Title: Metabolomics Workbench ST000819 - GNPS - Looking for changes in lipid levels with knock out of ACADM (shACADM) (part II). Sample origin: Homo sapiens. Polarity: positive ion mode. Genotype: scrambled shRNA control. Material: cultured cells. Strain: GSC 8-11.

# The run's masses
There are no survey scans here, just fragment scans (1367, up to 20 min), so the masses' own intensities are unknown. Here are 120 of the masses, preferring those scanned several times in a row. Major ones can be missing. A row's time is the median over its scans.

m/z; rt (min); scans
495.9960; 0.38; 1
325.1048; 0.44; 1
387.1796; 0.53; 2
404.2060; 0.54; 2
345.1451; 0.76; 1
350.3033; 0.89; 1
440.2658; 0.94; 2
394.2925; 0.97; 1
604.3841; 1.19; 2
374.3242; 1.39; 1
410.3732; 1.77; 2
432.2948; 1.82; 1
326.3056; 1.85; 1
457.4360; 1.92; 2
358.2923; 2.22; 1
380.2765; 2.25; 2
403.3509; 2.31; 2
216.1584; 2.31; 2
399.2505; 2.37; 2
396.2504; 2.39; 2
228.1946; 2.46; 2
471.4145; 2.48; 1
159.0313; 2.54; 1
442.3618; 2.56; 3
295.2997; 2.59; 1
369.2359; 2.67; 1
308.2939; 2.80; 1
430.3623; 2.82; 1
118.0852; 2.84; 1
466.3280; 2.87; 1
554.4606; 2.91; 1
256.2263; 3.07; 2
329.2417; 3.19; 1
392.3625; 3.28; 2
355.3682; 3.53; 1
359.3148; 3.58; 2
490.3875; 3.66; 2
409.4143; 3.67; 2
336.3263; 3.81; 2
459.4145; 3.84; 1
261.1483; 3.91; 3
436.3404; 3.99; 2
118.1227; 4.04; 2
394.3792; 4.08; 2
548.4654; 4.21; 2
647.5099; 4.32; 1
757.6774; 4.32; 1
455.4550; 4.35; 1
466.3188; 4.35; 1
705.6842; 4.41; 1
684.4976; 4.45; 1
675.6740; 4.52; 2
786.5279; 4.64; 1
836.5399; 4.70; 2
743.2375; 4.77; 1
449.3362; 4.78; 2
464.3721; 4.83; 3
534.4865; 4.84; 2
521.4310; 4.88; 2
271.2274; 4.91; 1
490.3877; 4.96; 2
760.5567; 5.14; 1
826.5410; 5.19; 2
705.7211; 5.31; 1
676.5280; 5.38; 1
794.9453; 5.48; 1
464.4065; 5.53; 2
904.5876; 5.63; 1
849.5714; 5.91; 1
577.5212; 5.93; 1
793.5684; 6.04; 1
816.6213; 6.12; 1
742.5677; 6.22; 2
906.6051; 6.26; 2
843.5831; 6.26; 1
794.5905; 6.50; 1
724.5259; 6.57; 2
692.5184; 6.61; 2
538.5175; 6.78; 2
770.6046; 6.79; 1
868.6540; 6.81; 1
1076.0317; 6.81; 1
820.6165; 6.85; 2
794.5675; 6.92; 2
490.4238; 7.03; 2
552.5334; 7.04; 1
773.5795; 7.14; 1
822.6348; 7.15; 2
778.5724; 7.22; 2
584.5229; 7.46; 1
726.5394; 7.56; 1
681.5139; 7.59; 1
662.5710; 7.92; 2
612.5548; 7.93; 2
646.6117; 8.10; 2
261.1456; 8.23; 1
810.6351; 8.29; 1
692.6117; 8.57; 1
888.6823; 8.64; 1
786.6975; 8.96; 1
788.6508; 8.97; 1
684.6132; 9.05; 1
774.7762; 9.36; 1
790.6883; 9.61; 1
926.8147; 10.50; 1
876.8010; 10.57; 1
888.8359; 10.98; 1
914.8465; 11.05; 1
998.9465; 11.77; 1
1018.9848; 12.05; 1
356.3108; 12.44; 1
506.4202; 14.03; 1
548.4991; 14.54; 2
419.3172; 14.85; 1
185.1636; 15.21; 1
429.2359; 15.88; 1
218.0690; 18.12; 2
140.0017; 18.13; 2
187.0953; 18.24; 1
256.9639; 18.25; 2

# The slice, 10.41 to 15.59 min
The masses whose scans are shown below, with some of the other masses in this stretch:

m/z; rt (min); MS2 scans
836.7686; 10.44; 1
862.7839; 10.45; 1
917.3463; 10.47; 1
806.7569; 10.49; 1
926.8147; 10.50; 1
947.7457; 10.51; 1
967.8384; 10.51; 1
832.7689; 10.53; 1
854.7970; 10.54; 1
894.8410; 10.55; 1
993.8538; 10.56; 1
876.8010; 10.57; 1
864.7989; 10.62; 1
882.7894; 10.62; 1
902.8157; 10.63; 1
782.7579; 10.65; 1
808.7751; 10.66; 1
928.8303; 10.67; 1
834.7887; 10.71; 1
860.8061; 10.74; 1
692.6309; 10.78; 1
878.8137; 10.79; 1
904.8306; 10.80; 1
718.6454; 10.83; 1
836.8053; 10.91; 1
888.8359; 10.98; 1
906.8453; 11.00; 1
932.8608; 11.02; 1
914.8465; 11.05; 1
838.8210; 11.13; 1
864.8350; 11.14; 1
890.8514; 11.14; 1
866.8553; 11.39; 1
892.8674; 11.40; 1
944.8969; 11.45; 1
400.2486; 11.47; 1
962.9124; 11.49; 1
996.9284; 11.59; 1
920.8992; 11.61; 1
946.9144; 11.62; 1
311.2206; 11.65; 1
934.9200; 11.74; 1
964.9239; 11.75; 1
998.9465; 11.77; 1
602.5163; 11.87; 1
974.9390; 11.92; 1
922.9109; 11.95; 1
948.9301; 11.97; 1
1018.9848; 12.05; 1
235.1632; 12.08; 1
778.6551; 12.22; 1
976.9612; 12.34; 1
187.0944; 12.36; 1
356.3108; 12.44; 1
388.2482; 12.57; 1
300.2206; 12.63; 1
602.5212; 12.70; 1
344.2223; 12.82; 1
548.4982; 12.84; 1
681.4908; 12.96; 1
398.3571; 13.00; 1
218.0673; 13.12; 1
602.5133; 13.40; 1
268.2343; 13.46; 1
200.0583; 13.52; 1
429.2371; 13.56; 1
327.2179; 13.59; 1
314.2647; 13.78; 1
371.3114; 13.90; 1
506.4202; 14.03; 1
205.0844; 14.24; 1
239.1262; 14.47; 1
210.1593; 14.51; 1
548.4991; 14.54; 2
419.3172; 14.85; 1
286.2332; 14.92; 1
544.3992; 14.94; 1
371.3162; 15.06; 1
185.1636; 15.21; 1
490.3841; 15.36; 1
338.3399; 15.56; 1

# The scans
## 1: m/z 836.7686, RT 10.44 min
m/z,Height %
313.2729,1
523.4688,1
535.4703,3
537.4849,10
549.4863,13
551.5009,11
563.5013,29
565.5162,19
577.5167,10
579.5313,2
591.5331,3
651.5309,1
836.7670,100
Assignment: Level 3: TG 49:1 | C52H98O6 | [M+NH4]+.
Peaks: 535.4703 C34H63O4+; 537.4849 C34H65O4+; 549.4863 C35H65O4+; 551.5009 C35H67O4+; 563.5013 C36H67O4+; 565.5162 C36H69O4+; 577.5167 C37H69O4+; 579.5313 C37H71O4+; 591.5331 C38H71O4+; 836.7670 precursor

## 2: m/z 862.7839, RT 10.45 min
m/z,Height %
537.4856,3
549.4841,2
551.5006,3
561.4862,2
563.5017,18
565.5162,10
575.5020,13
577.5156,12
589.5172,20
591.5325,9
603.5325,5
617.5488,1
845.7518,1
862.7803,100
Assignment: triacylglycerol; TG 51:2; C54H100O6; [M+NH4]+.
Peaks: 537.4856 C34H65O4+; 549.4841 C35H65O4+; 551.5006 C35H67O4+; 561.4862 C36H65O4+; 563.5017 C36H67O4+; 565.5162 C36H69O4+; 575.5020 C37H67O4+; 577.5156 C37H69O4+; 589.5172 C38H69O4+; 591.5325 C38H71O4+; 603.5325 C39H71O4+; 617.5488 C40H73O4+; 862.7803 precursor

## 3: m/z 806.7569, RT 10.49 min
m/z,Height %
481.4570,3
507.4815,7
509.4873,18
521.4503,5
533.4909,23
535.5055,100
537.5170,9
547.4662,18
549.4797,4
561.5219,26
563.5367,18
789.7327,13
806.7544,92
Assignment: Ion formula probably C51H100NO5+.
Peaks: 533.4909 C35H65O3+; 535.5055 C35H67O3+; 561.5219 C37H69O3+; 563.5367 C37H71O3+; 789.7327 C51H97O5+ loss of NH3; 806.7544 precursor

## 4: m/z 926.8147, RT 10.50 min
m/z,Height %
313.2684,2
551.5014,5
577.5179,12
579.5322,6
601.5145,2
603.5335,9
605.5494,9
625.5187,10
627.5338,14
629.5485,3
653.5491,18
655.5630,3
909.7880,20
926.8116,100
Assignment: Lipid: TG 56:5 (C59H104O6, [M+NH4]+).
Peaks: 551.5014 C35H67O4+; 577.5179 C37H69O4+; 579.5322 C37H71O4+; 603.5335 C39H71O4+; 605.5494 C39H73O4+; 625.5187 C41H69O4+; 627.5338 C41H71O4+; 629.5485 C41H73O4+; 653.5491 C43H73O4+; 655.5630 C43H75O4+; 909.7880 C59H105O6+ loss of NH3; 926.8116 precursor

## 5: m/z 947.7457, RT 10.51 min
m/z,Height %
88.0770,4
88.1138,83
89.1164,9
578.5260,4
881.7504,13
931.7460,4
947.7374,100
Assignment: Elutes with scan 4, and together they fit one molecule, C59H104O6, as [M+NH4]+ there and [M+K]+ here. So this ion is probably C59H104KO6+.

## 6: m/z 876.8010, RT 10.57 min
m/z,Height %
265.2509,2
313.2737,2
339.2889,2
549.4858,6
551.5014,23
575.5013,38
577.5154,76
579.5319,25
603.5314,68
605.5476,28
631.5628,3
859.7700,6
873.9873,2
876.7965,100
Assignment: triacylglycerol; TG 52:2; C55H102O6; [M+NH4]+.
Peaks: 549.4858 C35H65O4+; 551.5014 C35H67O4+; 575.5013 C37H67O4+; 577.5154 C37H69O4+; 579.5319 C37H71O4+; 603.5314 C39H71O4+; 605.5476 C39H73O4+; 631.5628 C41H75O4+; 859.7700 C55H103O6+ loss of NH3; 876.7965 precursor

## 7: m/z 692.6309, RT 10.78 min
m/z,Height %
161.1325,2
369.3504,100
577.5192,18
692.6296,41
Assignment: [M+NH4]+ of CE 20:3, C47H78O2 (rule-based lipid annotation).
Peaks: 369.3504 C27H45+; 577.5192 C40H67NO+•; 692.6296 precursor

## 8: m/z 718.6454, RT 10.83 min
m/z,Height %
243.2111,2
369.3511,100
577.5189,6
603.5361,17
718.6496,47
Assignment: cholesteryl ester; CE 22:4; C49H80O2; [M+NH4]+.
Peaks: 369.3511 C27H45+; 603.5361 C42H69NO+•; 718.6496 precursor

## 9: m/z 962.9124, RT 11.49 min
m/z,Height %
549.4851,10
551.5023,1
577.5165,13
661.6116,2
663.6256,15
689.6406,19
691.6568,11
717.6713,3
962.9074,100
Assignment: triacylglycerol; TG 58:1; C61H116O6; [M+NH4]+.
Peaks: 549.4851 C35H65O4+; 551.5023 C35H67O4+; 577.5165 C37H69O4+; 661.6116 C43H81O4+; 663.6256 C43H83O4+; 689.6406 C45H85O4+; 691.6568 C45H87O4+; 717.6713 C47H89O4+; 962.9074 precursor

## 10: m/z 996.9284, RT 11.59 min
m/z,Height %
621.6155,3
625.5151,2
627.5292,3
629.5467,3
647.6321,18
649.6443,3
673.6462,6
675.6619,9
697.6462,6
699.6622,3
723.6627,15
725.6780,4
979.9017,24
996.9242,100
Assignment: Ion formula probably C65H122NO5+. Estimated probability 0.56.
Peaks: 621.6155 C41H81O3+; 629.5467 C41H73O4+; 647.6321 C43H83O3+; 673.6462 C45H85O3+; 675.6619 C45H87O3+; 697.6462 C47H85O3+; 699.6622 C47H87O3+; 723.6627 C49H87O3+; 725.6780 C49H89O3+; 979.9017 C65H119O5+ loss of NH3; 996.9242 precursor

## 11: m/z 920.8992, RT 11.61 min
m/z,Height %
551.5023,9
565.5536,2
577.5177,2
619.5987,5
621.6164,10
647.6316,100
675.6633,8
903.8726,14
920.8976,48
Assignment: Ion formula probably C59H118NO5+.
Peaks: 551.5023 C35H67O4+; 619.5987 C41H79O3+; 621.6164 C41H81O3+; 647.6316 C43H83O3+; 675.6633 C45H87O3+; 903.8726 C59H115O5+ loss of NH3; 920.8976 precursor

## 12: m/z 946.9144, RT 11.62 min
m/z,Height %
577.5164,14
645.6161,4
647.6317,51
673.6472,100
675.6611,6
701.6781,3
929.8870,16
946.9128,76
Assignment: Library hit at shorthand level: TG O-58:2 | C61H116O5 | [M+NH4]+.
Peaks: 645.6161 C43H81O3+; 673.6472 C45H85O3+; 929.8870 C61H117O5+ loss of NH3; 946.9128 precursor

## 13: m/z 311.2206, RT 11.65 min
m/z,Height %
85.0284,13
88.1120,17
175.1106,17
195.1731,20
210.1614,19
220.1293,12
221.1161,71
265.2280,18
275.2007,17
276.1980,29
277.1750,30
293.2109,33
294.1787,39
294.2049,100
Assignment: Losses from the precursor: H2O to 293.2109, 2 H2O to 275.2007. By mass alone: 88.1120 C5H14N+, 85.0284 C4H5O2+. No formula scored well. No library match.

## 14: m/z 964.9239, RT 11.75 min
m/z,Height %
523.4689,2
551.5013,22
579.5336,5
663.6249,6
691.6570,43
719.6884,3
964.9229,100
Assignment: Level 3: TG 58:0 | C61H118O6 | [M+NH4]+.
Peaks: 551.5013 C35H67O4+; 579.5336 C37H71O4+; 663.6249 C43H83O4+; 691.6570 C45H87O4+; 719.6884 C47H91O4+; 964.9229 precursor

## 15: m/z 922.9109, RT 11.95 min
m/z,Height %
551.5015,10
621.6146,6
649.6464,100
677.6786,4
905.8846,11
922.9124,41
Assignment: Ion formula probably C59H120NO5+.
Peaks: 621.6146 C41H81O3+; 649.6464 C43H85O3+; 677.6786 C45H89O3+; 905.8846 C59H117O5+ loss of NH3; 922.9124 precursor

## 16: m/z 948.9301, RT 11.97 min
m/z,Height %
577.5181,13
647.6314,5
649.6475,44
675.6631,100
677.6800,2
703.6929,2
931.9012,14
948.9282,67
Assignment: Ion formula probably C61H122NO5+.
Peaks: 647.6314 C43H83O3+; 649.6475 C43H85O3+; 675.6631 C45H87O3+; 931.9012 C61H119O5+ loss of NH3; 948.9282 precursor

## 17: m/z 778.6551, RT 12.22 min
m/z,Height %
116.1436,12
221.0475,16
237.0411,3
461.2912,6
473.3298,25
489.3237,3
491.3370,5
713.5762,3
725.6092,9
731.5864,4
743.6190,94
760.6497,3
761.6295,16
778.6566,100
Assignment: Losses from the precursor: NH3 to 761.6295, H2O + NH3 to 743.6190. By mass alone: 116.1436 C7H18N+. No formula scored well. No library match.

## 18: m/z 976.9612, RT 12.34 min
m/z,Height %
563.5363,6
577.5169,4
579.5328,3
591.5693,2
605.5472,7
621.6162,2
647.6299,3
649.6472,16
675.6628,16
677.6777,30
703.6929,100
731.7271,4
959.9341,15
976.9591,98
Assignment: Ion formula probably C63H126NO5+.
Peaks: 563.5363 C37H71O3+; 649.6472 C43H85O3+; 675.6628 C45H87O3+; 677.6777 C45H89O3+; 703.6929 C47H91O3+; 731.7271 C49H95O3+; 959.9341 C63H123O5+ loss of NH3; 976.9591 precursor

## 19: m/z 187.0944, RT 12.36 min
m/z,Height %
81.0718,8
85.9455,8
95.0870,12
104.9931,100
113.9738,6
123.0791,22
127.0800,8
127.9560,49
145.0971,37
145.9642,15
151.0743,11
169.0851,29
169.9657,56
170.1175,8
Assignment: Losses from the precursor: H2O to 169.0851, 2 H2O to 151.0743, CH2O2 + H2O to 123.0791. By mass alone: 145.0971 C6H13N2O2+. No formula scored well. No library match.

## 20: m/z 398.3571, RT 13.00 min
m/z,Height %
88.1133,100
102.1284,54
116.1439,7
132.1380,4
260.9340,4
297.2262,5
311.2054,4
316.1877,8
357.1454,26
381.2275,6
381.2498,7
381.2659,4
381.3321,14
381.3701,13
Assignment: Losses from the precursor: NH3 to 381.3321. By mass alone: 116.1439 C7H18N+, 102.1284 C6H16N+. No formula scored well. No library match.

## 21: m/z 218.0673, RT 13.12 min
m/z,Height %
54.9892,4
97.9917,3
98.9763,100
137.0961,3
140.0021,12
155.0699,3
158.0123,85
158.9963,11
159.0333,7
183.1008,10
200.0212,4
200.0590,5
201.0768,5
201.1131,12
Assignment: Reads as calcium adduct ion (CaC5H17NO4Na+). Estimated probability 0.55.

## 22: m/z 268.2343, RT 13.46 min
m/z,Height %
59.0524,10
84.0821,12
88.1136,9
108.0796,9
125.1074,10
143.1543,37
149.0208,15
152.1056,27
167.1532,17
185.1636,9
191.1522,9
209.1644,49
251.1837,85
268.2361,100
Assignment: By mass alone: 143.1543 C8H19N2+. No formula scored well. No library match.

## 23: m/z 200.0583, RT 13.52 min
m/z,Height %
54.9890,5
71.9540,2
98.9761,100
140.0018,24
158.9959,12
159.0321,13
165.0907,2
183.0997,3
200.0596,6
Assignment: Reads as calcium adduct ion (CaC7H14NO3+). Estimated probability 0.58.

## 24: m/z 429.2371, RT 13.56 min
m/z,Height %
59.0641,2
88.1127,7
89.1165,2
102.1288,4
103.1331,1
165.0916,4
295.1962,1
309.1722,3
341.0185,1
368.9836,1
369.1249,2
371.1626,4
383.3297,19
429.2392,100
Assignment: By mass alone: 165.0916 C10H13O2+, 88.1127 C5H14N+. No formula scored well. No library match.

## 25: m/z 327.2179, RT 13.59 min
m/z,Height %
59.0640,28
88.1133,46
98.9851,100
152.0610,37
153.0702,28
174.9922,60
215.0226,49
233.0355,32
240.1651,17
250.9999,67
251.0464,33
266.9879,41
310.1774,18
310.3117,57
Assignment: No formula scored well. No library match.

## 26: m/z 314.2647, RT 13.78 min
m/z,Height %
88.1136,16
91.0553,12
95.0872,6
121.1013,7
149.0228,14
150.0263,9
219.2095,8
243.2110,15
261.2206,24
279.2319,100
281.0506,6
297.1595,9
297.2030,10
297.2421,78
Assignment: No formula scored well. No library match.

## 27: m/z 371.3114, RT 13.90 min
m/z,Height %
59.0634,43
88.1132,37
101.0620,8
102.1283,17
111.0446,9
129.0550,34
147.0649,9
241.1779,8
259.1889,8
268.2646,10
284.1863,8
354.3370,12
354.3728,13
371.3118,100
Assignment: By mass alone: 129.0550 C6H9O3+, 111.0446 C6H7O2+, 102.1283 C6H16N+. No formula scored well. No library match.

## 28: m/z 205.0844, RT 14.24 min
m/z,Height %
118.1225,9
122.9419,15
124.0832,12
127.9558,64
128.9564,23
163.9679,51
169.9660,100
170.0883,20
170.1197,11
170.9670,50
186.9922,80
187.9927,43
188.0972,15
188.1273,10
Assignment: No formula scored well. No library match.

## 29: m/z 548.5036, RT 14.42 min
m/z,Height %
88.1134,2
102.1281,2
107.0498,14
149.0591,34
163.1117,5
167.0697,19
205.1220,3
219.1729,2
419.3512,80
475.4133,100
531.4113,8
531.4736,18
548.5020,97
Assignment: [M+NH4]+ of C35H62O3; probably Irganox 1076, CCCCCCCCCCCCCCCCCCOC(=O)CCc1cc(C(C)(C)C)c(O)c(C(C)(C)C)c1 or a near isomer. Estimated probability 0.87. Likely class: Fatty Acyls.
Chance of each structure for C35H62O3 [M+NH4]+: Irganox 1076, CCCCCCCCCCCCCCCCCCOC(=O)CCc1cc(C(C)(C)C)c(O)c(C(C)(C)C)c1: 39%; octadecyl 3-(2,3-ditert-butyl-4-hydroxyphenyl)propanoate, CCCCCCCCCCCCCCCCCCOC(=O)CCc1ccc(O)c(C(C)(C)C)c1C(C)(C)C: 3%; something else: 58%
Peaks: 107.0498 C7H7O+; 149.0591 C9H9O2+; 163.1117 C11H15O+; 167.0697 C9H11O3+; 419.3512 C27H47O3+; 475.4133 C31H55O3+ loss of C4H11N; 531.4736 C35H63O3+ loss of NH3; 548.5020 precursor

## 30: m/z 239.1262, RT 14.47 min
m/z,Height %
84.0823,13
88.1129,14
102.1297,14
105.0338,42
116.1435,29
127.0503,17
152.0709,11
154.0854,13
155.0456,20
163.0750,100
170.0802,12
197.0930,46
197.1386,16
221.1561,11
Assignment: No formula scored well. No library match.

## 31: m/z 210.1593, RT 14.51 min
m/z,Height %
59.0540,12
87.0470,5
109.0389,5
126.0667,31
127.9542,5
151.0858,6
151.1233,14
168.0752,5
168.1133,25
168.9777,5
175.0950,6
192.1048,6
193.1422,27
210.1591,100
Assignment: Ion formula probably C11H20N3O+. The call may need more than this one scan.

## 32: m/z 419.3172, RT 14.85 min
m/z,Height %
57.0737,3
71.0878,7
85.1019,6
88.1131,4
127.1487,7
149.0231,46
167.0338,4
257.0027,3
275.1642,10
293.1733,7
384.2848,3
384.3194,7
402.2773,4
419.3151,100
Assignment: By mass alone: 127.1487 C9H19+, 85.1019 C6H13+. No formula scored well. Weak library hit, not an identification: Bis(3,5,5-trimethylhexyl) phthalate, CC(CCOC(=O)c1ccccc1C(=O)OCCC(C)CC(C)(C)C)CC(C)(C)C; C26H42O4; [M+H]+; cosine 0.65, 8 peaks.

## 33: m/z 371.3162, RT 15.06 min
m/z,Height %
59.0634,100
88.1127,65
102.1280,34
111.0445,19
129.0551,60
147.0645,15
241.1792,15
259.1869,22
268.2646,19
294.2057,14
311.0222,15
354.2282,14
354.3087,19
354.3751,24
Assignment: By mass alone: 129.0551 C6H9O3+, 111.0445 C6H7O2+, 102.1280 C6H16N+, 88.1127 C5H14N+. No formula scored well. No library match.

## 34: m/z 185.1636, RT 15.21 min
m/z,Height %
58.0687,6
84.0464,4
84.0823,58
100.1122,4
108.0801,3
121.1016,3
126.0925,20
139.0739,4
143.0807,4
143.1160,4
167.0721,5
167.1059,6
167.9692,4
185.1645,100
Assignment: Ion formula probably C10H21N2O+. The call may need more than this one scan.

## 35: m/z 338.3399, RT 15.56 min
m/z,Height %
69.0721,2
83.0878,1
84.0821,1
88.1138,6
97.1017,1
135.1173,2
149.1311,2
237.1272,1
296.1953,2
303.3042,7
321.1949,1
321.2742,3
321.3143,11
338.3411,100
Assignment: The ion is C22H44NO+. Estimated probability 0.98.
Peaks: 97.1017 C7H13+; 135.1173 C10H15+; 303.3042 C22H39+ loss of H2O + NH3; 321.3143 C22H41O+ loss of NH3; 338.3411 precursor

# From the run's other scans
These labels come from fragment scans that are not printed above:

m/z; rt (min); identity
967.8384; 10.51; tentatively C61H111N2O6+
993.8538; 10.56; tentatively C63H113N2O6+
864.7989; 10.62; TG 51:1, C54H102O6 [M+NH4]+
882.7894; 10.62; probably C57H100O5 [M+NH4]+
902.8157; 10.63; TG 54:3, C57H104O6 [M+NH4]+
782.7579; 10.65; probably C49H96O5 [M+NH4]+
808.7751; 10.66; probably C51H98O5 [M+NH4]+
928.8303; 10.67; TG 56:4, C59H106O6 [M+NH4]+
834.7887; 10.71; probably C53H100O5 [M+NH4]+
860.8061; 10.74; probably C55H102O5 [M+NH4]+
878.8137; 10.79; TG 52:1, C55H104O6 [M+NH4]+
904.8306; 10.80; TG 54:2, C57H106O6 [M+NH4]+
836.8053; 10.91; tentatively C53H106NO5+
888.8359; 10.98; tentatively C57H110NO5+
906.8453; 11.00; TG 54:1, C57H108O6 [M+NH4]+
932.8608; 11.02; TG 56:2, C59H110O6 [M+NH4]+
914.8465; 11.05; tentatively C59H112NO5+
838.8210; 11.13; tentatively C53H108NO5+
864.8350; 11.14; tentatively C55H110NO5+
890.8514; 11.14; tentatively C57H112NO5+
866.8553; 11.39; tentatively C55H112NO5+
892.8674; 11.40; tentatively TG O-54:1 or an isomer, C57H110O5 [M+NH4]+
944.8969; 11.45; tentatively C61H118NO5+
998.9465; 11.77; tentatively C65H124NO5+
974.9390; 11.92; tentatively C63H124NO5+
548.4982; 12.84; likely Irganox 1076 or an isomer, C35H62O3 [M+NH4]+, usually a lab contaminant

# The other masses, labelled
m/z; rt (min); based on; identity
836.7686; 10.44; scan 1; TG 49:1, C52H98O6 [M+NH4]+
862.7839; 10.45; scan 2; TG 51:2, C54H100O6 [M+NH4]+
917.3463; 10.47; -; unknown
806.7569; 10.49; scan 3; tentatively C51H100NO5+
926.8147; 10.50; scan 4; TG 56:5, C59H104O6 [M+NH4]+
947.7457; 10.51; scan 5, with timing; probably [M+K]+ of the molecule that gives 926.8147 (TG 56:5)
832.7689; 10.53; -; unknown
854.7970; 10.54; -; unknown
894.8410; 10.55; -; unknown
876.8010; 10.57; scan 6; TG 52:2, C55H102O6 [M+NH4]+
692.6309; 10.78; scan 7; CE 20:3, C47H78O2 [M+NH4]+
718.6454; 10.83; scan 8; CE 22:4, C49H80O2 [M+NH4]+
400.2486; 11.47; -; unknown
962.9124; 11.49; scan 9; TG 58:1, C61H116O6 [M+NH4]+
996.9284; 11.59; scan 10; tentatively C65H122NO5+
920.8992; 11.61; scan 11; tentatively C59H118NO5+
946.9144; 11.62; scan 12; putatively TG O-58:2, C61H116O5 [M+NH4]+
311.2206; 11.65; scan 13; unknown
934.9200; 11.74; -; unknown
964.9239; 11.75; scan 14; TG 58:0, C61H118O6 [M+NH4]+
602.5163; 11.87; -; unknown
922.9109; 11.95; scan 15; tentatively C59H120NO5+
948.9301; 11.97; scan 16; tentatively C61H122NO5+
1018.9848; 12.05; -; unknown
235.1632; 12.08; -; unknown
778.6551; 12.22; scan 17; unknown
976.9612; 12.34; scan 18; tentatively C63H126NO5+
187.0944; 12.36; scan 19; unknown
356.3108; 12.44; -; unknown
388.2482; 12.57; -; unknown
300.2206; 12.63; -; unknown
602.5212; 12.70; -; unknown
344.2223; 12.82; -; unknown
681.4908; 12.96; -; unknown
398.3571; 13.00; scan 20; unknown
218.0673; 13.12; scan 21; probably a calcium adduct ion
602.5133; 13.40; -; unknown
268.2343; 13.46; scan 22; unknown
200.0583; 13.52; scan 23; probably a calcium adduct ion
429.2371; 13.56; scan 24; unknown
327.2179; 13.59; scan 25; unknown
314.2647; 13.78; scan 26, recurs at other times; unknown (perhaps background, or a peak's tail)
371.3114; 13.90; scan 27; unknown
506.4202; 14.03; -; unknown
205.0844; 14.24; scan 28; unknown
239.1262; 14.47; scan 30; unknown
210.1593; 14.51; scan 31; tentatively C11H20N3O+
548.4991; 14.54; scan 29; likely Irganox 1076 or an isomer, C35H62O3 [M+NH4]+, usually a lab contaminant
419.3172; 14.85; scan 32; unknown
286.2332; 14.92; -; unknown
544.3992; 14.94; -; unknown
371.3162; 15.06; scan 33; unknown
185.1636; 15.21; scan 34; tentatively C10H21N2O+
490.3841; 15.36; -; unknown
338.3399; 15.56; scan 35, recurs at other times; C22H44NO+ (perhaps background, or a peak's tail)

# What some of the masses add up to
- At 10.50 min, 2 masses probably come from one molecule, TG 56:5 (C59H104O6): 926.8147 [M+NH4]+ and 947.7457 [M+K]+.